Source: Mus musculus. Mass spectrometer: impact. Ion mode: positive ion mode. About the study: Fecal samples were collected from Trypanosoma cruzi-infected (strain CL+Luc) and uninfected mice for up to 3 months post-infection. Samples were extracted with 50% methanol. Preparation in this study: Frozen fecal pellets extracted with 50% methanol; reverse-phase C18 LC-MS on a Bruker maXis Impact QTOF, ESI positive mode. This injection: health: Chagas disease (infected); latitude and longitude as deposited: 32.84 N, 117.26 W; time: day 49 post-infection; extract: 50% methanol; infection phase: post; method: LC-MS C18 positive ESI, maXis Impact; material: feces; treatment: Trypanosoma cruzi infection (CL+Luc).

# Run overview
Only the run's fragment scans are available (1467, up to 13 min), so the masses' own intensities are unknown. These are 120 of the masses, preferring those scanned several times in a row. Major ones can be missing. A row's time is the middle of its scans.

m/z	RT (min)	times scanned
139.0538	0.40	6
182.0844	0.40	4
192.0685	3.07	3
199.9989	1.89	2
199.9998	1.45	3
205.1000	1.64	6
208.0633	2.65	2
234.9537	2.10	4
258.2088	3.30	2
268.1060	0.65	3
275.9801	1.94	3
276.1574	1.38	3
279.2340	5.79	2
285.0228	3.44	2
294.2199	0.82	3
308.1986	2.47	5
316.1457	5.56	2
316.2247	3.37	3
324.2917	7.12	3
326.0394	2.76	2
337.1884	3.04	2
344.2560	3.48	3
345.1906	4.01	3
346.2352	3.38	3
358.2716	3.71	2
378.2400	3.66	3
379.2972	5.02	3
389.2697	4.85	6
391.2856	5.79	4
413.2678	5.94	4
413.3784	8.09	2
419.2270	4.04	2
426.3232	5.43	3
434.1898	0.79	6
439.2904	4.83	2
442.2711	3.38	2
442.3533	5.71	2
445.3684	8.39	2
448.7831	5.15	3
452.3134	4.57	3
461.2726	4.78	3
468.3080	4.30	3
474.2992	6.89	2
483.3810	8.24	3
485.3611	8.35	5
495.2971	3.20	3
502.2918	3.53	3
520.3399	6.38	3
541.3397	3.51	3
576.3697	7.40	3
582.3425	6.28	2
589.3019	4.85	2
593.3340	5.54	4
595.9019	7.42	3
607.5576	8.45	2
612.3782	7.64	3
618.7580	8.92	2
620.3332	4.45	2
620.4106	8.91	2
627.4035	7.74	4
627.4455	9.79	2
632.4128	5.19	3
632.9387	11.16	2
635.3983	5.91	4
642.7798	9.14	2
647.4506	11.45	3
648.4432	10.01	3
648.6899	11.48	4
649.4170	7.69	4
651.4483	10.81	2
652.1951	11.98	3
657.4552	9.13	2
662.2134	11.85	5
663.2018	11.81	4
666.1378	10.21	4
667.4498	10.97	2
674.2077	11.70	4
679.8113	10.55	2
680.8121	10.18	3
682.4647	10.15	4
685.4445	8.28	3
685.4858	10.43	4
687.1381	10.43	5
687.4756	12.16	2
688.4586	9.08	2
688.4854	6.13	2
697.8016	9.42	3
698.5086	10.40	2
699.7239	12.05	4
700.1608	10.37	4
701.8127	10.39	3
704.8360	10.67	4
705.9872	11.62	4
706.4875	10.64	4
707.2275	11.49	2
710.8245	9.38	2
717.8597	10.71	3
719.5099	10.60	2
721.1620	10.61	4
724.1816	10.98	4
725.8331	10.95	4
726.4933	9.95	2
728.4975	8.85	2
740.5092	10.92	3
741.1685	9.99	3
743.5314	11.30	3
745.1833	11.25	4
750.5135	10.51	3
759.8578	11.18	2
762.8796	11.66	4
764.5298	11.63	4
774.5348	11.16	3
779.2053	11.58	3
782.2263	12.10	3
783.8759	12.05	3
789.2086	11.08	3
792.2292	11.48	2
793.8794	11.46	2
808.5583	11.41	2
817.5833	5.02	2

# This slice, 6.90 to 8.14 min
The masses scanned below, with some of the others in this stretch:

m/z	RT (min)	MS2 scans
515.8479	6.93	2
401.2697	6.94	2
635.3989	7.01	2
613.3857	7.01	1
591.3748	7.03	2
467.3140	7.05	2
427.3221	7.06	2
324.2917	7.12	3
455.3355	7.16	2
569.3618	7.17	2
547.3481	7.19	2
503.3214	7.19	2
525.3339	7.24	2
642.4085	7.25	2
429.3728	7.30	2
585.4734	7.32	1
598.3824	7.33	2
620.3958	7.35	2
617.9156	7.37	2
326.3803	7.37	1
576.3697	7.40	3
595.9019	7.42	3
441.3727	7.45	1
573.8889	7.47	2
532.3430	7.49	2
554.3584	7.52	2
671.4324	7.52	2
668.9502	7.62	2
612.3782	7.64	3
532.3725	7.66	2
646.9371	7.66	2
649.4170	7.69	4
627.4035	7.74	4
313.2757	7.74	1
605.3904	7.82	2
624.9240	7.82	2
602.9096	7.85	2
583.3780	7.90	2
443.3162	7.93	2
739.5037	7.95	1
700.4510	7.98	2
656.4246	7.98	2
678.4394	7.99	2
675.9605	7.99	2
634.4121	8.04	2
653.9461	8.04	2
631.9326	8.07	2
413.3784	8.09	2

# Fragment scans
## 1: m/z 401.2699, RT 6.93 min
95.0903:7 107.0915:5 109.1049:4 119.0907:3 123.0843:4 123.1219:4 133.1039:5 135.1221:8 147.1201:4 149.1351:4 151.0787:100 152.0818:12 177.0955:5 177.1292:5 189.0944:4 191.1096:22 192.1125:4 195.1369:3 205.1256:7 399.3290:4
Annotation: Best ion formula, uncertain: C23H38NaO4+. Another ion of the same compound would help confirm this. Some main peaks are unassigned, so the spectrum may be mixed.

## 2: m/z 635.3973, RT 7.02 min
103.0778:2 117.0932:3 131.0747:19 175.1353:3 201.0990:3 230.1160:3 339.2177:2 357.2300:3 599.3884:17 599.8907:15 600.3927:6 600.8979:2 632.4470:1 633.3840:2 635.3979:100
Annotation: No formula scored well. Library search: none.

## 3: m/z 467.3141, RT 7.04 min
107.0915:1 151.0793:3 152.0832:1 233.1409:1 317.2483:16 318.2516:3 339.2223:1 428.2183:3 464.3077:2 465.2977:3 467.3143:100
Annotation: Best ion formula, uncertain: C28H44NaO4+. A better scan would help confirm this.

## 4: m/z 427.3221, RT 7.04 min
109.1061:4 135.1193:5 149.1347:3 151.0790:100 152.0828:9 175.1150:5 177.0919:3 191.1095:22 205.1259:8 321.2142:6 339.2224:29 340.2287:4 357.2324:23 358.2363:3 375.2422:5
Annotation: C28H43O3+; most likely C28H42O3 as [M+H]+. No structure assigned. Some main peaks are unassigned, so the spectrum may be mixed.

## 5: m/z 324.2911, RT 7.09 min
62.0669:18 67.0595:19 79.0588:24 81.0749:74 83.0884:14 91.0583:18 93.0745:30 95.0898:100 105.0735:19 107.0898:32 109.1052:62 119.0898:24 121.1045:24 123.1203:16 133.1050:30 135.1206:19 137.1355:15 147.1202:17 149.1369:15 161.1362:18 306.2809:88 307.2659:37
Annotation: Best ion formula, uncertain: C20H38NO2+. A better scan would help confirm this. Some main peaks are unassigned, so the spectrum may be mixed.

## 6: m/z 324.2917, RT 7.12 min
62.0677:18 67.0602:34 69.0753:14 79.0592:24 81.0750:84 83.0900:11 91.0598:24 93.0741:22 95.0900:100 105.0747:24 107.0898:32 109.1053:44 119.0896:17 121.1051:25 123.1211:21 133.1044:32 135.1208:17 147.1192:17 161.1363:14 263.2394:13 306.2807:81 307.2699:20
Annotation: The ion is C20H38NO2+. A better scan would help confirm this. Some main peaks are unassigned, so the spectrum may be mixed.

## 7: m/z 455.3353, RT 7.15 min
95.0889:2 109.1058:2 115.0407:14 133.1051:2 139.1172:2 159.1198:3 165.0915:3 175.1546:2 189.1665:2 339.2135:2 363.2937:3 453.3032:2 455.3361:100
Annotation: Best ion formula, uncertain: C24H48NaO6+.
Assigned peaks: 115.0407 C5H7O3+; 159.1198 C12H15+; 189.1665 C14H21+; 455.3361 C24H48NaO6+ precursor

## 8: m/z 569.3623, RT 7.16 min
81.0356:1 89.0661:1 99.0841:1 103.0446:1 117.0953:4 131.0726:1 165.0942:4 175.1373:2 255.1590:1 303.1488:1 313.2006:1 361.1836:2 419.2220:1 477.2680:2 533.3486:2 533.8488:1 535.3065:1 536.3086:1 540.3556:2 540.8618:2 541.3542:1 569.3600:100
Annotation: Neutral losses: 2 H2O to 533.3486. No formula scored well. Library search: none.

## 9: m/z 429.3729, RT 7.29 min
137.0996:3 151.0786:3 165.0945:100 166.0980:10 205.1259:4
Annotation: The ion is C29H49O2+. A better scan would help confirm this. Some main peaks are unassigned, so the spectrum may be mixed.

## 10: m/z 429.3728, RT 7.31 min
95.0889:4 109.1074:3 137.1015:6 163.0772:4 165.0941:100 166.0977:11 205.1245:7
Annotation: C29H49O2+; most likely C29H48O2 as [M+H]+. No structure assigned. Class: Prenol lipids.
Assigned peaks: 165.0941 C10H13O2+; 205.1245 C13H17O2+
Ranked candidates for C29H48O2 [M+H]+: Cc1c(C)c2c(c(C)c1O)CCC(C)(C=CCC(C)CCCC(C)CCCC(C)C)O2 19%; Cc1c(C)c2c(c(C)c1O)CCC(C)(CCCC(C)CCCC(C)CCC1CC1C)O2 5%; C=C(C)C(CCC(C)CCCC(C)C)CCC1(C)CCc2c(C)c(O)c(C)c(C)c2O1 4%; CCCCCCCCCCCCCC=CCC1(C)CCc2c(C)c(O)c(C)c(C)c2O1 3%; not listed 69%

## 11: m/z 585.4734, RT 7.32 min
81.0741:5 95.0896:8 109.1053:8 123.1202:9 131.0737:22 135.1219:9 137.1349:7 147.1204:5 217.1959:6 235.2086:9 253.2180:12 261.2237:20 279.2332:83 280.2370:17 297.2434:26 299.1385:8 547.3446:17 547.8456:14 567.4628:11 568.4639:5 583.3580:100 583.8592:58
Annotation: Best ion formula, uncertain: C34H65O7+. A better scan would help confirm this. Some main peaks are unassigned, so the spectrum may be mixed.

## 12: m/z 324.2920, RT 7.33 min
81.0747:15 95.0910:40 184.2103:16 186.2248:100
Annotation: Likely the lipid NAE 18:2 (C20H37NO2, [M+H]+). A better scan would help confirm this.
Assigned peaks: 186.2248 C12H28N+

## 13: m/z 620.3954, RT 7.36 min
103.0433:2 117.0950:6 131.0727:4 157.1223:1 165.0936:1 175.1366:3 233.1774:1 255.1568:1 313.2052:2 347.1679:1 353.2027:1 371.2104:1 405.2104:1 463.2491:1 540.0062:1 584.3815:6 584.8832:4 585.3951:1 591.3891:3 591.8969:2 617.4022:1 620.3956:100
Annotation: Best ion formula, uncertain: C38H54NO6+. The call may need more than this one scan.

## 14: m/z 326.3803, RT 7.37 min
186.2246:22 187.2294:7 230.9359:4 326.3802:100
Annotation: [M]+ of C22H48N; a weak lead is Didecyl-dimethylammonium, CCCCCCCCCC[N+](C)(C)CCCCCCCCCC or something close to it. Class: Organonitrogen compounds.
Assigned peaks: 186.2246 C12H28N+; 326.3802 C22H48N+ precursor

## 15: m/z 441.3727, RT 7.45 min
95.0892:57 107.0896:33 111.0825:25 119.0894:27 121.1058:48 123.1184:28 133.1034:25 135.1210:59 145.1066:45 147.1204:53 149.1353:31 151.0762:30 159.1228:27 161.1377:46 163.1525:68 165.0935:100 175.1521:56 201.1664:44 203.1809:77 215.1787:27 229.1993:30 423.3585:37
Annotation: The ion is C30H49O2+. A better scan would help confirm this. Some main peaks are unassigned, so the spectrum may be mixed.

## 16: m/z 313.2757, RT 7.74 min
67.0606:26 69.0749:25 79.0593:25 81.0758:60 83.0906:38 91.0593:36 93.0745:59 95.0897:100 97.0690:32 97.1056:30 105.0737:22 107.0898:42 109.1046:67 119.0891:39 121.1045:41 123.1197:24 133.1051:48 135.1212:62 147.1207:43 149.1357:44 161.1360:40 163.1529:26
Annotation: Best ion formula, uncertain: C19H37O3+. A better scan would help confirm this. Some main peaks are unassigned, so the spectrum may be mixed.

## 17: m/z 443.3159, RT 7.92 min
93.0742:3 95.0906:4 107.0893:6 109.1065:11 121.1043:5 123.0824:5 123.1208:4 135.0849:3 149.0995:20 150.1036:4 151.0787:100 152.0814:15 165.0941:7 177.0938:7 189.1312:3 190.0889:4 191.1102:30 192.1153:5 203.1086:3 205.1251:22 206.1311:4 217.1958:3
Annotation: Best ion formula, uncertain: C28H43O4+. A better scan would help confirm this. Some main peaks are unassigned, so the spectrum may be mixed.

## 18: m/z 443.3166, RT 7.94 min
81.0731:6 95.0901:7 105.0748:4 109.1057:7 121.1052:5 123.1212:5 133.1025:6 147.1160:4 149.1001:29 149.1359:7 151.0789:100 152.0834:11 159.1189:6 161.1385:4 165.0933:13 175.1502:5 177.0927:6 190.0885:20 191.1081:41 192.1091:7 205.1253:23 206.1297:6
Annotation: Best ion formula, uncertain: C28H43O4+. A better scan would help confirm this. Some main peaks are unassigned, so the spectrum may be mixed.

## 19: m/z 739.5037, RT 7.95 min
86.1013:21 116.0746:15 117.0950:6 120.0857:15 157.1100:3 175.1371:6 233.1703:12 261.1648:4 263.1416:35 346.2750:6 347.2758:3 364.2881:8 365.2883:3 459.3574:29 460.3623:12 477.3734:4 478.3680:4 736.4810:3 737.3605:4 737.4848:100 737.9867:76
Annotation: Best ion formula, uncertain: C42H67N4O7+. A better scan would help confirm this.

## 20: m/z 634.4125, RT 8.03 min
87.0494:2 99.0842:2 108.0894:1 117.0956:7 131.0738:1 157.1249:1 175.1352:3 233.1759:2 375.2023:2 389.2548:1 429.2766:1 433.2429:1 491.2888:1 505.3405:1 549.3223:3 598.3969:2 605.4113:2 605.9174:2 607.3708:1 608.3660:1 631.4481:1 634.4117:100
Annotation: Neutral losses: 2 H2O to 598.3969. No formula scored well. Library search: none.

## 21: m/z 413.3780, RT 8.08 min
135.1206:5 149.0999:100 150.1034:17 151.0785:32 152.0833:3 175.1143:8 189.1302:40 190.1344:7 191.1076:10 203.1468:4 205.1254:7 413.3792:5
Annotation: Best ion formula, uncertain: C29H49O+. A better scan would help confirm this. Some main peaks are unassigned, so the spectrum may be mixed.

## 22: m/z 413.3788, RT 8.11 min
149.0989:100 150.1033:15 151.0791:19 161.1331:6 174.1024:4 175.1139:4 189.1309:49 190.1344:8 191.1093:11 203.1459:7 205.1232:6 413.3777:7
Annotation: [M+H-H2O]+ of C29H50O2; a weak lead is alpha-Tocopherol, Cc1c(C)c2c(c(C)c1O)CCC(C)(CCCC(C)CCCC(C)CCCC(C)C)O2 or something close to it. Class: Prenol lipids.
Assigned peaks: 149.0989 C10H13O+; 161.1331 C12H17+; 175.1139 C12H15O+; 189.1309 C13H17O+; 203.1459 C14H19O+; 413.3777 C29H49O+ precursor

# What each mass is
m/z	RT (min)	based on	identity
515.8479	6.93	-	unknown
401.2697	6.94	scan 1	tentatively C23H38NaO4+ (the spectrum may be mixed)
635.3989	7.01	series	likely an ethoxylated polymer, one of a series with steps of C2H4O
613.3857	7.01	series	likely an ethoxylated polymer, one of a series with steps of C2H4O
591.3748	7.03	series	likely an ethoxylated polymer, one of a series with steps of C2H4O
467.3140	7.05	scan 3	tentatively C28H44NaO4+
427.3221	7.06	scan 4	probably C28H42O3 [M+H]+ (the spectrum may be mixed)
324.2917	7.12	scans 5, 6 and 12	likely NAE 18:2, C20H37NO2 [M+H]+
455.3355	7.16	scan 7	tentatively C24H48NaO6+
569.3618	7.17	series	likely an ethoxylated polymer, one of a series with steps of C2H4O
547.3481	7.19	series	likely an ethoxylated polymer, one of a series with steps of C2H4O
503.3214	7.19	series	likely an ethoxylated polymer, one of a series with steps of C2H4O
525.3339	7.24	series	likely an ethoxylated polymer, one of a series with steps of C2H4O
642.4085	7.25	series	likely an ethoxylated polymer, one of a series with steps of C2H4O
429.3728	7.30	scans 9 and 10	probably C29H48O2 [M+H]+
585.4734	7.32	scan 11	tentatively C34H65O7+ (the spectrum may be mixed)
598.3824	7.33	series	likely an ethoxylated polymer, one of a series with steps of C2H4O
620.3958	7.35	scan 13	tentatively C38H54NO6+, in a PEG-type series, so probably a contaminant
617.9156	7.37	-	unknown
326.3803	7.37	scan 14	tentatively Didecyl-dimethylammonium or an isomer, C22H48N [M]+, usually a lab contaminant
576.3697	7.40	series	likely an ethoxylated polymer, one of a series with steps of C2H4O
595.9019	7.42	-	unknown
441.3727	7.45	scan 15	probably C30H49O2+ (the spectrum may be mixed)
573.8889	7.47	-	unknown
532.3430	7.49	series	likely an ethoxylated polymer, one of a series with steps of C2H4O
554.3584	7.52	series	likely an ethoxylated polymer, one of a series with steps of C2H4O
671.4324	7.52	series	likely an ethoxylated polymer, one of a series with steps of C2H4O
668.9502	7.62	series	likely an ethoxylated polymer, one of a series with steps of C2H4O
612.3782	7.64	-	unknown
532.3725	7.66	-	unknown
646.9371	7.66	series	likely an ethoxylated polymer, one of a series with steps of C2H4O
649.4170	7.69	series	likely an ethoxylated polymer, one of a series with steps of C2H4O
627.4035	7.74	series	likely an ethoxylated polymer, one of a series with steps of C2H4O
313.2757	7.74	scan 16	tentatively C19H37O3+ (the spectrum may be mixed)
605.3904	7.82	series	likely an ethoxylated polymer, one of a series with steps of C2H4O
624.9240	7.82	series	likely an ethoxylated polymer, one of a series with steps of C2H4O
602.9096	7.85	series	likely an ethoxylated polymer, one of a series with steps of C2H4O
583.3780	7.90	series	likely an ethoxylated polymer, one of a series with steps of C2H4O
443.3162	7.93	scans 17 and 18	tentatively C28H43O4+ (the spectrum may be mixed)
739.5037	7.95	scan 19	tentatively C42H67N4O7+
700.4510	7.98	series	likely an ethoxylated polymer, one of a series with steps of C2H4O
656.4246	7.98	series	likely an ethoxylated polymer, one of a series with steps of C2H4O
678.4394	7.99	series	likely an ethoxylated polymer, one of a series with steps of C2H4O
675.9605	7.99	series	likely an ethoxylated polymer, one of a series with steps of C2H4O
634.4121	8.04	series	likely an ethoxylated polymer, one of a series with steps of C2H4O
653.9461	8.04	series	likely an ethoxylated polymer, one of a series with steps of C2H4O
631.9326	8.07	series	likely an ethoxylated polymer, one of a series with steps of C2H4O
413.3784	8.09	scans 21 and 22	tentatively alpha-Tocopherol or an isomer, C29H50O2 [M+H-H2O]+